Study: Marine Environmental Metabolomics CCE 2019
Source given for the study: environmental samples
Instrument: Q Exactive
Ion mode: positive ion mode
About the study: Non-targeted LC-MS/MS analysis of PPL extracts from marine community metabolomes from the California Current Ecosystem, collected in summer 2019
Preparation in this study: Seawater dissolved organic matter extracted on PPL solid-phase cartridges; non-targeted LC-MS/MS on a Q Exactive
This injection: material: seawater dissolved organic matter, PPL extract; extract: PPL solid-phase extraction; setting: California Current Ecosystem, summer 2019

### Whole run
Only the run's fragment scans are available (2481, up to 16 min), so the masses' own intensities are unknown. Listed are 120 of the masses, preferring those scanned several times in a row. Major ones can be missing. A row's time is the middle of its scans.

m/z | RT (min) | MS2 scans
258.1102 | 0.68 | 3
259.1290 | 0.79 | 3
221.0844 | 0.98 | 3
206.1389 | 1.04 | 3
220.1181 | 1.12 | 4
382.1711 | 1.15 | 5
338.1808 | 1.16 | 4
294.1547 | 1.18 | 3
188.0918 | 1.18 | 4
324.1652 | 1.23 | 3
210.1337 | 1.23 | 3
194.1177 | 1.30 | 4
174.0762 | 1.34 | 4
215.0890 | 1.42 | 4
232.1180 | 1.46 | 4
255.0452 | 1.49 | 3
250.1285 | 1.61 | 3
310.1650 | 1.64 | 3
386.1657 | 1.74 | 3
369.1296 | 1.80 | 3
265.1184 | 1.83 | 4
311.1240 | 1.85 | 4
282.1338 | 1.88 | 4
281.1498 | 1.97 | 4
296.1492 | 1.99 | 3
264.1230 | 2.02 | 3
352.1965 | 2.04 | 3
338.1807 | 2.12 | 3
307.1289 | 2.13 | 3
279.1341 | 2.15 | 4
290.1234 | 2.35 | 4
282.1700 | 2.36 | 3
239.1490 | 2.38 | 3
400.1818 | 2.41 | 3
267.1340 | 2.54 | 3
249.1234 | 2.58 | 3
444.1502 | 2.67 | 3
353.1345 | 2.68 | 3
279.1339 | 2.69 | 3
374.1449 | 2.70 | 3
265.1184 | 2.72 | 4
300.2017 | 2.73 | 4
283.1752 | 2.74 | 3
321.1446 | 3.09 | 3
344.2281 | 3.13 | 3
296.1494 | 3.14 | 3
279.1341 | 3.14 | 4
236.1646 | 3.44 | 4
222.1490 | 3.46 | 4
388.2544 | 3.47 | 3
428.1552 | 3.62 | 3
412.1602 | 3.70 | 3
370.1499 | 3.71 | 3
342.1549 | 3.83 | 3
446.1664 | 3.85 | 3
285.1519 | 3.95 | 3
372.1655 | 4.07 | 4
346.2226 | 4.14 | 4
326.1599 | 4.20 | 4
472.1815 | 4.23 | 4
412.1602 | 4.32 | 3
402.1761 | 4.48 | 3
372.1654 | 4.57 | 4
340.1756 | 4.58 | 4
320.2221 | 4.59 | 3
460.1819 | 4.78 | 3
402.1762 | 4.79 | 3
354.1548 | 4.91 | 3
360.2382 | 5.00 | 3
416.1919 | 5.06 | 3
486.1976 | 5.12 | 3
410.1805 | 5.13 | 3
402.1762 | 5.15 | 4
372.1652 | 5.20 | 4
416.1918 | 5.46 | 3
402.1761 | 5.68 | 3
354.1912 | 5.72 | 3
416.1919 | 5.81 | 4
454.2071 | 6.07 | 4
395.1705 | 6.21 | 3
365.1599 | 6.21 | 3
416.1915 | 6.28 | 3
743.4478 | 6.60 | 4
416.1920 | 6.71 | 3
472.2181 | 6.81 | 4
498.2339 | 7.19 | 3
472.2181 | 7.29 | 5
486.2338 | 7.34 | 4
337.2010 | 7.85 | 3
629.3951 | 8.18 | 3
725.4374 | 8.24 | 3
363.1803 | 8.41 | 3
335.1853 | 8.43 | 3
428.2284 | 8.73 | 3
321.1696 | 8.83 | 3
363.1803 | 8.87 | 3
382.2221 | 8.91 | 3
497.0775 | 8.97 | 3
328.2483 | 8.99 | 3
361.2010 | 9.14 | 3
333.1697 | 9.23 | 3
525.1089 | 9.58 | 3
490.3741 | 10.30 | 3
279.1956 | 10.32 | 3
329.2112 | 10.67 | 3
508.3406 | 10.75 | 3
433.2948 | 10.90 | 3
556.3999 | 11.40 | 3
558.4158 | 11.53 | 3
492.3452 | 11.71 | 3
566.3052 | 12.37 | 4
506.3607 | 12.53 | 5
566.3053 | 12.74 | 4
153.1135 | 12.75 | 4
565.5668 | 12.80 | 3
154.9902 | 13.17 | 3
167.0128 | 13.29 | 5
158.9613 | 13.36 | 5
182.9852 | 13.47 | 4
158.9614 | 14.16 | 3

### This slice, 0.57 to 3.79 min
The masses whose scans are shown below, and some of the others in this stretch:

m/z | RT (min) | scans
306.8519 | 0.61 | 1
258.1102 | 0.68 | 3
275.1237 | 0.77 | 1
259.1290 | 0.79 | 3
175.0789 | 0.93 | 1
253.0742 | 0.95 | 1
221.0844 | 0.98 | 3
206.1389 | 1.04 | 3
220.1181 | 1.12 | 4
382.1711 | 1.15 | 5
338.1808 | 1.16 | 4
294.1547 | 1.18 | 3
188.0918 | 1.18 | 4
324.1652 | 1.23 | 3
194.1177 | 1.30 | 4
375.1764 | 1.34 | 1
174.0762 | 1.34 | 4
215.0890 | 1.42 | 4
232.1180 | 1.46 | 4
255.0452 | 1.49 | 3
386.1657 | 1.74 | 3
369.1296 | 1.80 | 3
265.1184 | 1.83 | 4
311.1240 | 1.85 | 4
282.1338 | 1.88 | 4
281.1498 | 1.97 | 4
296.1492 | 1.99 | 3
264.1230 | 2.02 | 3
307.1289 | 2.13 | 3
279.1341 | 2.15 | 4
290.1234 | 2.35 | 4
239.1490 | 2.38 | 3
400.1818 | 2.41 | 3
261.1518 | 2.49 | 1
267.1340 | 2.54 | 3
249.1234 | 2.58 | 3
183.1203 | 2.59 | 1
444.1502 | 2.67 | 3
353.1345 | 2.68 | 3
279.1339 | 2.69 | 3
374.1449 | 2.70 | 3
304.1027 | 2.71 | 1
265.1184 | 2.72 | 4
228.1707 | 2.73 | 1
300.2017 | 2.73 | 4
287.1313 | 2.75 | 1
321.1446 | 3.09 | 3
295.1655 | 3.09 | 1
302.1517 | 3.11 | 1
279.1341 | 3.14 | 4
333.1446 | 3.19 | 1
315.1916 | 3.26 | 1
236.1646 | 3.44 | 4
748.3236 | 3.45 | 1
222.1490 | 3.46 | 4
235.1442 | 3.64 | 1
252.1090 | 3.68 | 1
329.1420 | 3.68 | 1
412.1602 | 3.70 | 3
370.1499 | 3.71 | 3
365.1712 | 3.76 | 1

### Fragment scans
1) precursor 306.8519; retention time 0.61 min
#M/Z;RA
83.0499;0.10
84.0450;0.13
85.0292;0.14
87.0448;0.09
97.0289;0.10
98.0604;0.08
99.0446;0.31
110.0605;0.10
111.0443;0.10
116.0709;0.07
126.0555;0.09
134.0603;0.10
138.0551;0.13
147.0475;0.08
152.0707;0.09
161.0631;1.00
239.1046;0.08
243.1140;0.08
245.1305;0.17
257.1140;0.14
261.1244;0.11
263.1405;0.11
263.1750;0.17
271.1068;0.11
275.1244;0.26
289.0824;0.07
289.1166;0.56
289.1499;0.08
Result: Low-mass fragments fit 99.0446 C5H7O2+, 98.0604 C5H8NO+, 97.0289 C5H5O2+, 87.0448 C4H7O2+, 85.0292 C4H5O2+, 84.0450 C4H6NO+, 83.0499 C5H7O+.

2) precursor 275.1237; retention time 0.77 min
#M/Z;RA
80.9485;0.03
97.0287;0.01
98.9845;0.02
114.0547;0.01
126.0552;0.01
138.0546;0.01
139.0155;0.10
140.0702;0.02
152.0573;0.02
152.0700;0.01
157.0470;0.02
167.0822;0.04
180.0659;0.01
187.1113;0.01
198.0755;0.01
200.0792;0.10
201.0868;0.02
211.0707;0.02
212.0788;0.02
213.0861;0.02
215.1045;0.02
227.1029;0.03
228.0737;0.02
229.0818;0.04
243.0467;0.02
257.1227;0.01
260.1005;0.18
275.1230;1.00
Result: Mass differences fit C2H6O to 229.0818. Low-mass fragments fit 167.0822 C8H11N2O2+, 126.0552 C6H8NO2+, 97.0287 C5H5O2+.

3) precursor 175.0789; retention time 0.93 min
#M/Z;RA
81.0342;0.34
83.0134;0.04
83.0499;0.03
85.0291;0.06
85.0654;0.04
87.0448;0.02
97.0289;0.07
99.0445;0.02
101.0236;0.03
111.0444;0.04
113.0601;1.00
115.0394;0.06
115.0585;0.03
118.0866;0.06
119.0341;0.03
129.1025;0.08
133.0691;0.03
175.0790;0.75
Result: Best ion formula, uncertain: C8H15O2S+. Estimated probability 0.65.
Peak formulas, by exact mass:
- m/z 81.0342 C5H5O+
- m/z 85.0291 C4H5O2+ (loss of C4H10S)
- m/z 97.0289 C5H5O2+
- m/z 111.0444 C6H7O2+
- m/z 113.0601 C6H9O2+ (loss of C2H6S)
- m/z 175.0790 C8H15O2S+ (precursor)

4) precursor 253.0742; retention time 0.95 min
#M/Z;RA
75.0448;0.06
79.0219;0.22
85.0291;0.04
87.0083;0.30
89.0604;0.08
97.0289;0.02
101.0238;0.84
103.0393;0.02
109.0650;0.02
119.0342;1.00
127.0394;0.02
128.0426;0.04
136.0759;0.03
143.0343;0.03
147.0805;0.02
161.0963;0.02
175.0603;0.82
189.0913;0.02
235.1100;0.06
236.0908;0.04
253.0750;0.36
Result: Formula candidates: C9H17O6S+ 0.86. Top candidate: [M+H]+ of C9H16O6S. Under C9H17O6S+: peaks explained: 175.0603 C7H11O5+, 119.0342 C4H7O4+, 101.0238 C4H5O3+, 89.0604 C4H9O2+, 87.0083 C3H3O3+, 79.0219 C2H7OS+, 75.0448 C3H7O2+.

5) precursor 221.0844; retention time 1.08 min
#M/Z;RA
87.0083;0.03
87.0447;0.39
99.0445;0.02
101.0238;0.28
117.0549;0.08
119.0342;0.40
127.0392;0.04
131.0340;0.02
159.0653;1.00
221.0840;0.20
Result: C9H17O4S+; most likely C9H17O4S as [M]+. No structure assigned. Estimated probability 0.80.
Peak formulas, by exact mass:
- m/z 87.0447 C4H7O2+
- m/z 101.0238 C4H5O3+
- m/z 117.0549 C5H9O3+
- m/z 119.0342 C4H7O4+
- m/z 159.0653 C7H11O4+ (loss of C2H6S)
- m/z 221.0840 C9H17O4S+ (precursor)
Ranked candidates for C9H17O4S [M]+:
- COC(=O)CC(=O)OCCC[S+](C)C (in silico) 12%
- other 88%

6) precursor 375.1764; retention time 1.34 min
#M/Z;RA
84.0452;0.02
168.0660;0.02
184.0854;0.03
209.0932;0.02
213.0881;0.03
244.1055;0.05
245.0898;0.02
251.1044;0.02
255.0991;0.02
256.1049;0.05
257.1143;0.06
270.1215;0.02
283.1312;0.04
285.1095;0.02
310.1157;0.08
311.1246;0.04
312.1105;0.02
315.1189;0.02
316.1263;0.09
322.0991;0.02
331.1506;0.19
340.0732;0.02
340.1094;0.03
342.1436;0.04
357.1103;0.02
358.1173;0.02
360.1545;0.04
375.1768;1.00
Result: C16H27N2O8+; most likely C16H26N2O8 as [M+H]+. No structure assigned. Estimated probability 0.87.
Peak formulas, by exact mass:
- m/z 84.0452 C4H6NO+
- m/z 168.0660 C8H10NO3+
- m/z 184.0854 C8H12N2O3+•
- m/z 209.0932 C10H13N2O3+
- m/z 213.0881 C9H13N2O4+
- m/z 244.1055 C10H16N2O5+•
- m/z 255.0991 C11H15N2O5+
- m/z 257.1143 C11H17N2O5+
- m/z 270.1215 C12H18N2O5+•
- m/z 285.1095 C12H17N2O6+ (loss of C4H10O2)
- m/z 311.1246 C14H19N2O6+
- m/z 315.1189 C13H19N2O7+ (loss of C3H8O)
- m/z 331.1506 C14H23N2O7+ (loss of C2H4O)
- m/z 342.1436 C15H22N2O7+•
- m/z 360.1545 C15H24N2O8+•
- m/z 375.1768 C16H27N2O8+ (precursor)

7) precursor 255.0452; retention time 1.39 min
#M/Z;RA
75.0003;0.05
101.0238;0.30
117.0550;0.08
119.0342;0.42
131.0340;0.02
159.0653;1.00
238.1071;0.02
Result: Low-mass fragments fit 101.0238 C4H5O3+. Formula candidates: C8H16O5PS+ 0.11.

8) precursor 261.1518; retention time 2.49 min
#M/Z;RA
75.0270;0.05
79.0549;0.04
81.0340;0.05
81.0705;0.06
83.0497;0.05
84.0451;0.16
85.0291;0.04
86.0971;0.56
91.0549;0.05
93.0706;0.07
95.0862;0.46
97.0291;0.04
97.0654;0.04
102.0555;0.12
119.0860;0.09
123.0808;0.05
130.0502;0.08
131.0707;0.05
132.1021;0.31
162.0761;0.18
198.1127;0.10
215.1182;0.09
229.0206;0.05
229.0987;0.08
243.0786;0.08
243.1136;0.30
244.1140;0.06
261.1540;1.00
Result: Low-mass fragments fit 132.1021 C6H14NO2+, 131.0707 C6H11O3+, 97.0654 C6H9O+, 95.0862 C7H11+, 85.0291 C4H5O2+, 83.0497 C5H7O+, 81.0705 C6H9+.

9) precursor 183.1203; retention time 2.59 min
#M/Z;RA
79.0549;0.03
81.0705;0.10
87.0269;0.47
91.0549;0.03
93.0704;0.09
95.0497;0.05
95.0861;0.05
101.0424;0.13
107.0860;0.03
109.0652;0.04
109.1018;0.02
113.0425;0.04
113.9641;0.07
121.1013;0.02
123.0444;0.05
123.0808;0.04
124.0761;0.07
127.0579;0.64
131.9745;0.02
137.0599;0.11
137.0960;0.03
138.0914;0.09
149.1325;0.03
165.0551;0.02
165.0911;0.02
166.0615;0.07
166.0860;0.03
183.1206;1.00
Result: Best ion formula, uncertain: C11H19S+. Estimated probability 0.76.
Peak formulas, by exact mass:
- m/z 79.0549 C6H7+
- m/z 81.0705 C6H9+
- m/z 87.0269 C4H7S+ (loss of C7H12)
- m/z 91.0549 C7H7+
- m/z 93.0704 C7H9+ (loss of C4H10S)
- m/z 95.0861 C7H11+ (loss of C4H8S)
- m/z 101.0424 C5H9S+ (loss of C6H10)
- m/z 107.0860 C8H11+ (loss of C3H8S)
- m/z 113.0425 C6H9S+ (loss of C5H10)
- m/z 127.0579 C7H11S+ (loss of C4H8)
- m/z 149.1325 C11H17+ (loss of H2S)
- m/z 183.1206 C11H19S+ (precursor)

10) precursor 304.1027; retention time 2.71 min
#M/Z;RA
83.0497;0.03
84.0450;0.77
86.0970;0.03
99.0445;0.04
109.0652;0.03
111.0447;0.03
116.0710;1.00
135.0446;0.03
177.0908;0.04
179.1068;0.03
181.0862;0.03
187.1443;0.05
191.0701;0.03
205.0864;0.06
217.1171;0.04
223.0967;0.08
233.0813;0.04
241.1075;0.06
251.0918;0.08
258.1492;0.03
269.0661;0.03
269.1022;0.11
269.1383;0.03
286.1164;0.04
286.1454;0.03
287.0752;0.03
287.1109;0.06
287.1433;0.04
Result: Low-mass fragments fit 116.0710 C5H10NO2+, 84.0450 C4H6NO+. Formula candidates: C12H18NO8+ 0.68.

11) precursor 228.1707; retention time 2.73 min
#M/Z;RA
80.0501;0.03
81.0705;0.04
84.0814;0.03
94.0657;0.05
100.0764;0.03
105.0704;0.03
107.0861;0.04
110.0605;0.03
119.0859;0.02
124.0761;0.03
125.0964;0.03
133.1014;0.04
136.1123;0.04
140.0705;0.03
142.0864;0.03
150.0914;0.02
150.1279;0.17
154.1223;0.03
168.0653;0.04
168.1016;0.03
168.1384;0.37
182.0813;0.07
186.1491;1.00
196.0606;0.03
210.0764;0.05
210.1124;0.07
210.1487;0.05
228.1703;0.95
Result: Best ion formula, uncertain: C11H22N3O2+. Estimated probability 0.80.
Peak formulas, by exact mass:
- m/z 94.0657 C6H8N+
- m/z 107.0861 C8H11+
- m/z 133.1014 C10H13+
- m/z 136.1123 C9H14N+ (loss of C2H8N2O2)
- m/z 150.1279 C10H16N+ (loss of CH6N2O2)
- m/z 168.1384 C10H18NO+ (loss of CH4N2O)
- m/z 186.1491 C10H20NO2+ (loss of CH2N2)
- m/z 228.1703 C11H22N3O2+ (precursor)

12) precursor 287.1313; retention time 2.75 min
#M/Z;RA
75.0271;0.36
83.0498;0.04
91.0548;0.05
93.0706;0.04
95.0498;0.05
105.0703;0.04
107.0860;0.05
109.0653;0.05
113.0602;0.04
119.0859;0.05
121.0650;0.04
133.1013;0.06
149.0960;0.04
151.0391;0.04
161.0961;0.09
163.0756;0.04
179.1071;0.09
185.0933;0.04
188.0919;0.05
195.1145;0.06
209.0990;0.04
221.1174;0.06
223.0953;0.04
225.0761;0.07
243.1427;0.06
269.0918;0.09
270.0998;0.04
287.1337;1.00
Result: Best ion formula, uncertain: C14H23O4S+. Estimated probability 0.52.
Peak formulas, by exact mass:
- m/z 75.0271 C3H7S+
- m/z 83.0498 C5H7O+
- m/z 91.0548 C7H7+
- m/z 93.0706 C7H9+
- m/z 95.0498 C6H7O+
- m/z 105.0703 C8H9+
- m/z 107.0860 C8H11+
- m/z 109.0653 C7H9O+
- m/z 113.0602 C6H9O2+
- m/z 119.0859 C9H11+
- m/z 121.0650 C8H9O+
- m/z 133.1013 C10H13+
- m/z 149.0960 C10H13O+
- m/z 151.0391 C8H7O3+
- m/z 161.0961 C11H13O+
- m/z 163.0756 C10H11O2+
- m/z 179.1071 C11H15O2+
- m/z 221.1174 C13H17O3+
- m/z 243.1427 C13H23O2S+ (loss of CO2)
- m/z 287.1337 C14H23O4S+ (precursor)

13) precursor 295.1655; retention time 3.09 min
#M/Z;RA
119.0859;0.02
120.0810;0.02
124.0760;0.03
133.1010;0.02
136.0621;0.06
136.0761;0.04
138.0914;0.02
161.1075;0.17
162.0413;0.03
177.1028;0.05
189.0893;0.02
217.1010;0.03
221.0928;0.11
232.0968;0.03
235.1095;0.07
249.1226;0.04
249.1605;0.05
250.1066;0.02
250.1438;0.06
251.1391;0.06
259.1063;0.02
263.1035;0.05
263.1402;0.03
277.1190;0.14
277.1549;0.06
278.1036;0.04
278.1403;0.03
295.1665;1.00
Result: C15H23N2O4+; most likely C15H22N2O4 as [M+H]+. No structure assigned. Estimated probability 0.77.
Peak formulas, by exact mass:
- m/z 119.0859 C9H11+
- m/z 120.0810 C8H10N+
- m/z 124.0760 C7H10NO+
- m/z 133.1010 C10H13+
- m/z 136.0761 C8H10NO+
- m/z 138.0914 C8H12NO+
- m/z 161.1075 C10H13N2+
- m/z 177.1028 C10H13N2O+
- m/z 221.0928 C11H13N2O3+ (loss of C4H10O)
- m/z 232.0968 C13H14NO3+
- m/z 235.1095 C12H15N2O3+ (loss of C3H8O)
- m/z 249.1605 C14H21N2O2+ (loss of CH2O2)
- m/z 250.1438 C14H20NO3+ (loss of CH3NO)
- m/z 251.1391 C13H19N2O3+ (loss of C2H4O)
- m/z 263.1402 C14H19N2O3+ (loss of CH4O)
- m/z 277.1549 C15H21N2O3+ (loss of H2O)
- m/z 278.1403 C15H20NO4+ (loss of NH3)
- m/z 295.1665 C15H23N2O4+ (precursor)

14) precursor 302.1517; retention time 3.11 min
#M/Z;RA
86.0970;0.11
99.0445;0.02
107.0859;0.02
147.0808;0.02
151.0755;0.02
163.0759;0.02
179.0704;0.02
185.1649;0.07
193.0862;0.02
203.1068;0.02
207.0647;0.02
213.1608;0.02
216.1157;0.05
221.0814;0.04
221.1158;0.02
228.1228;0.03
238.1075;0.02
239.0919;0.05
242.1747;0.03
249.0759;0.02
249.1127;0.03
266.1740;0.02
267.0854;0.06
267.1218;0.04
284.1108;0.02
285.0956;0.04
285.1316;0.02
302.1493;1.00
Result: Reads as calcium adduct ion (CaC12H26N2O4+). Estimated probability 0.54.

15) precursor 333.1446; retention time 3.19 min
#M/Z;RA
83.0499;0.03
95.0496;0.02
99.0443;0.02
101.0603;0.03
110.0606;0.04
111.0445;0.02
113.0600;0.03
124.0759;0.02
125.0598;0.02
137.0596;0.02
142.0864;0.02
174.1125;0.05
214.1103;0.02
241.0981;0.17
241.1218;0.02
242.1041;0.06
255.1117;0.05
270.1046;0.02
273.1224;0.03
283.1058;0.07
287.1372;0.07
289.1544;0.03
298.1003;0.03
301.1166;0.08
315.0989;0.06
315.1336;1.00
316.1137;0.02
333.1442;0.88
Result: C17H21N2O5+; most likely C17H20N2O5 as [M+H]+. No structure assigned.

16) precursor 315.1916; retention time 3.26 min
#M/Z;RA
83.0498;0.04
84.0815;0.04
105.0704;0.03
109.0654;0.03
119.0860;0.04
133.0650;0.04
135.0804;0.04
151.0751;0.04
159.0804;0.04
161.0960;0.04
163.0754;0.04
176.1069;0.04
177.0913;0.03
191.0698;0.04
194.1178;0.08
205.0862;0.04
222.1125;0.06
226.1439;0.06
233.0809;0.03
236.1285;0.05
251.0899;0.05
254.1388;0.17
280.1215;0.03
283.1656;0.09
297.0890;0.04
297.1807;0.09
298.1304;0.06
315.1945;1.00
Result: Mass differences fit CH4O to 283.1656. Low-mass fragments fit 119.0860 C9H11+, 109.0654 C7H9O+, 105.0704 C8H9+, 84.0815 C5H10N+, 83.0498 C5H7O+.

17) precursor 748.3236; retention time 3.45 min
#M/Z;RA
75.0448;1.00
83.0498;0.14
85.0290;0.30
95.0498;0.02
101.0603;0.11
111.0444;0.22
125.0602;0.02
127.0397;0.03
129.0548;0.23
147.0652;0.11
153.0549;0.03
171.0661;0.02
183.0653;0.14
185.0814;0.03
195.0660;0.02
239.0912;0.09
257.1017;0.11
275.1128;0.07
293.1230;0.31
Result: Best ion formula, uncertain: C30H54NO20+. Estimated probability 0.72.
Peak formulas, by exact mass:
- m/z 75.0448 C3H7O2+
- m/z 83.0498 C5H7O+
- m/z 85.0290 C4H5O2+
- m/z 101.0603 C5H9O2+
- m/z 111.0444 C6H7O2+
- m/z 129.0548 C6H9O3+
- m/z 147.0652 C6H11O4+
- m/z 183.0653 C9H11O4+
- m/z 239.0912 C12H15O5+
- m/z 275.1128 C12H19O7+
- m/z 293.1230 C12H21O8+

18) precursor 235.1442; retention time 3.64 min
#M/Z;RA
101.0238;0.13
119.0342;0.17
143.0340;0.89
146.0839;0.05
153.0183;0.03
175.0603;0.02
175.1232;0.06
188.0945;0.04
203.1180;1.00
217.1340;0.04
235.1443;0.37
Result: Best ion formula, uncertain: C13H19N2O2+.

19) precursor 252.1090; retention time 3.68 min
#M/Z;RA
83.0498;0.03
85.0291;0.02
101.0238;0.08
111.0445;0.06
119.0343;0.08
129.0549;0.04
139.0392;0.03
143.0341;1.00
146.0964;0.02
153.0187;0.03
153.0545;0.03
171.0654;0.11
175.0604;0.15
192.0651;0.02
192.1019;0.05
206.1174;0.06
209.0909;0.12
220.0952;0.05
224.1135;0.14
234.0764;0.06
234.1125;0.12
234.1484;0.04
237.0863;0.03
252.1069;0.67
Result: Low-mass fragments fit 119.0343 C4H7O4+, 101.0238 C4H5O3+.

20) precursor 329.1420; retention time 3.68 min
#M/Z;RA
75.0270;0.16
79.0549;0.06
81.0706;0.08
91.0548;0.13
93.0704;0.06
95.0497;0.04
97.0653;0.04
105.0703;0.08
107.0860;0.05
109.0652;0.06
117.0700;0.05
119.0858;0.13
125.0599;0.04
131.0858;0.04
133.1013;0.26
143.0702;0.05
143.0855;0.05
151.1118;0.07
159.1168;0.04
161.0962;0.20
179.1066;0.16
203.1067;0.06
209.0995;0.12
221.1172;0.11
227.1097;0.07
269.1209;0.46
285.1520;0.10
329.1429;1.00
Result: Mass differences fit CO2 to 285.1520, C2H4O2 to 269.1209. Formula candidates: C16H25O5S+ 0.84. Top candidate: [M+H]+ of C16H24O5S. Under C16H25O5S+: peaks explained: 285.1520 C15H25O3S+, 269.1209 C14H21O3S+, 221.1172 C13H17O3+, 209.0995 C12H17OS+, 203.1067 C13H15O2+, 179.1066 C11H15O2+, 161.0962 C11H13O+, 159.1168 C12H15+, 151.1118 C10H15O+, 143.0855 C11H11+, 143.0702 C7H11O3+, 133.1013 C10H13+, 131.0858 C10H11+, 125.0599 C7H9O2+, 119.0858 C9H11+, 117.0700 C9H9+, 109.0652 C7H9O+, 107.0860 C8H11+, 105.0703 C8H9+, 97.0653 C6H9O+, 95.0497 C6H7O+, 93.0704 C7H9+, 91.0548 C7H7+, 81.0706 C6H9+, 79.0549 C6H7+, 75.0270 C3H7S+.

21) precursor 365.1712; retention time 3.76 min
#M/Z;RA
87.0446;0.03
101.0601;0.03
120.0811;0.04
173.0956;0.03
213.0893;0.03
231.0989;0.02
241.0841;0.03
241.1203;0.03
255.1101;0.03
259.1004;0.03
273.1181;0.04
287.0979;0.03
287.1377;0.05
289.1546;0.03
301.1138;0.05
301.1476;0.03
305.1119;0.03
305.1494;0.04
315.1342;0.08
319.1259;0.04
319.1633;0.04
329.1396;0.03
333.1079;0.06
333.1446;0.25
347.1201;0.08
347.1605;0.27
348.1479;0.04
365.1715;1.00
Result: C18H25N2O6+; most likely C18H21NO6 as [M+NH4]+. No structure assigned. This scan alone may not settle the call. Estimated probability 0.72.
Peak formulas, by exact mass:
- m/z 87.0446 C4H7O2+
- m/z 101.0601 C5H9O2+
- m/z 120.0811 C8H10N+
- m/z 231.0989 C9H15N2O5+
- m/z 255.1101 C12H17NO5+•
- m/z 287.1377 C13H21NO6+•
- m/z 289.1546 C16H21N2O3+ (loss of C2H4O3)
- m/z 305.1494 C16H21N2O4+ (loss of C2H4O2)
- m/z 315.1342 C17H19N2O4+
- m/z 333.1446 C17H21N2O5+ (loss of CH4O)
- m/z 347.1605 C18H23N2O5+ (loss of H2O)
- m/z 365.1715 C18H25N2O6+ (precursor)

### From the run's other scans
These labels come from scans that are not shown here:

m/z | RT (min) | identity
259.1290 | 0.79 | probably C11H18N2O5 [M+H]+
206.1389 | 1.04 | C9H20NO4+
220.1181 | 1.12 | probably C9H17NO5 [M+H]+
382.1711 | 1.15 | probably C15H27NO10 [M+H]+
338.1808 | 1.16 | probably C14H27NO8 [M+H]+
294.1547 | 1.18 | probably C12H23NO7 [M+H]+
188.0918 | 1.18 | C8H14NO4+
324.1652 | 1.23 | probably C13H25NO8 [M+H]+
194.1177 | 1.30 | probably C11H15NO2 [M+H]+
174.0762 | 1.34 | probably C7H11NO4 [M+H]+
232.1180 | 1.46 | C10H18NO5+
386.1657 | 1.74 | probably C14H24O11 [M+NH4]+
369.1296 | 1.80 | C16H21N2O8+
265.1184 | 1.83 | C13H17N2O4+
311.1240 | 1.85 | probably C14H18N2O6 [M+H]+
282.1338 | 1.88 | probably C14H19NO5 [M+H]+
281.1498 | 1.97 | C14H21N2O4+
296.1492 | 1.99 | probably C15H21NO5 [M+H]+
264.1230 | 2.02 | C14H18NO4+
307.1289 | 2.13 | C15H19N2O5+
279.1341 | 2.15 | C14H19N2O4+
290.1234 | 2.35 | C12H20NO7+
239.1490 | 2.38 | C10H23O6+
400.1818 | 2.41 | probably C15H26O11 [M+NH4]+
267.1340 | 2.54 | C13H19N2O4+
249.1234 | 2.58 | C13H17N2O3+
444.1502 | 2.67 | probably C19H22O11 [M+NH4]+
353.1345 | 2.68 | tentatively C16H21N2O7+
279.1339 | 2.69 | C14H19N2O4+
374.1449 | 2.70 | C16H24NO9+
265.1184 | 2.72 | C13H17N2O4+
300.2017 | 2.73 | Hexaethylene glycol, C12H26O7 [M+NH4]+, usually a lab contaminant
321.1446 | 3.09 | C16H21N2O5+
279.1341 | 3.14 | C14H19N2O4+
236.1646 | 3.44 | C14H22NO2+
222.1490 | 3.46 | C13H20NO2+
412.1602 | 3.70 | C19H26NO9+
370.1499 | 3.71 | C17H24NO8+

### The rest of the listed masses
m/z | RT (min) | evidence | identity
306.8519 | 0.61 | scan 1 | unlabelled
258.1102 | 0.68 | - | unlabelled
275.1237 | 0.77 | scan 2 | unlabelled
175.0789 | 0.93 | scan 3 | tentatively C8H15O2S+
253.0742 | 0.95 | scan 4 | unlabelled
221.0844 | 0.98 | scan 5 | probably C9H17O4S [M]+
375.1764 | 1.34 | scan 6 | probably C16H26N2O8 [M+H]+
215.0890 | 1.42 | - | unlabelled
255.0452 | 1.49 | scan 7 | unlabelled
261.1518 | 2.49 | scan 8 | unlabelled
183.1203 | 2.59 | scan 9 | tentatively C11H19S+
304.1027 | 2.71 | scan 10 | unlabelled
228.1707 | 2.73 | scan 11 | tentatively C11H22N3O2+
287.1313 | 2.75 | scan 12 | tentatively C14H23O4S+
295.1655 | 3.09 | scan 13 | probably C15H22N2O4 [M+H]+
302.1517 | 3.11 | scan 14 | probably a calcium adduct ion
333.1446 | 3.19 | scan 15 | probably C17H20N2O5 [M+H]+
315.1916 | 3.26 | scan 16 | unlabelled
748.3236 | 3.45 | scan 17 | tentatively C30H54NO20+
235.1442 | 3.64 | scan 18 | tentatively C13H19N2O2+
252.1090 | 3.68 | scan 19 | unlabelled
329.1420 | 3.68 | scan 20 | unlabelled
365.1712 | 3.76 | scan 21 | probably C18H21NO6 [M+NH4]+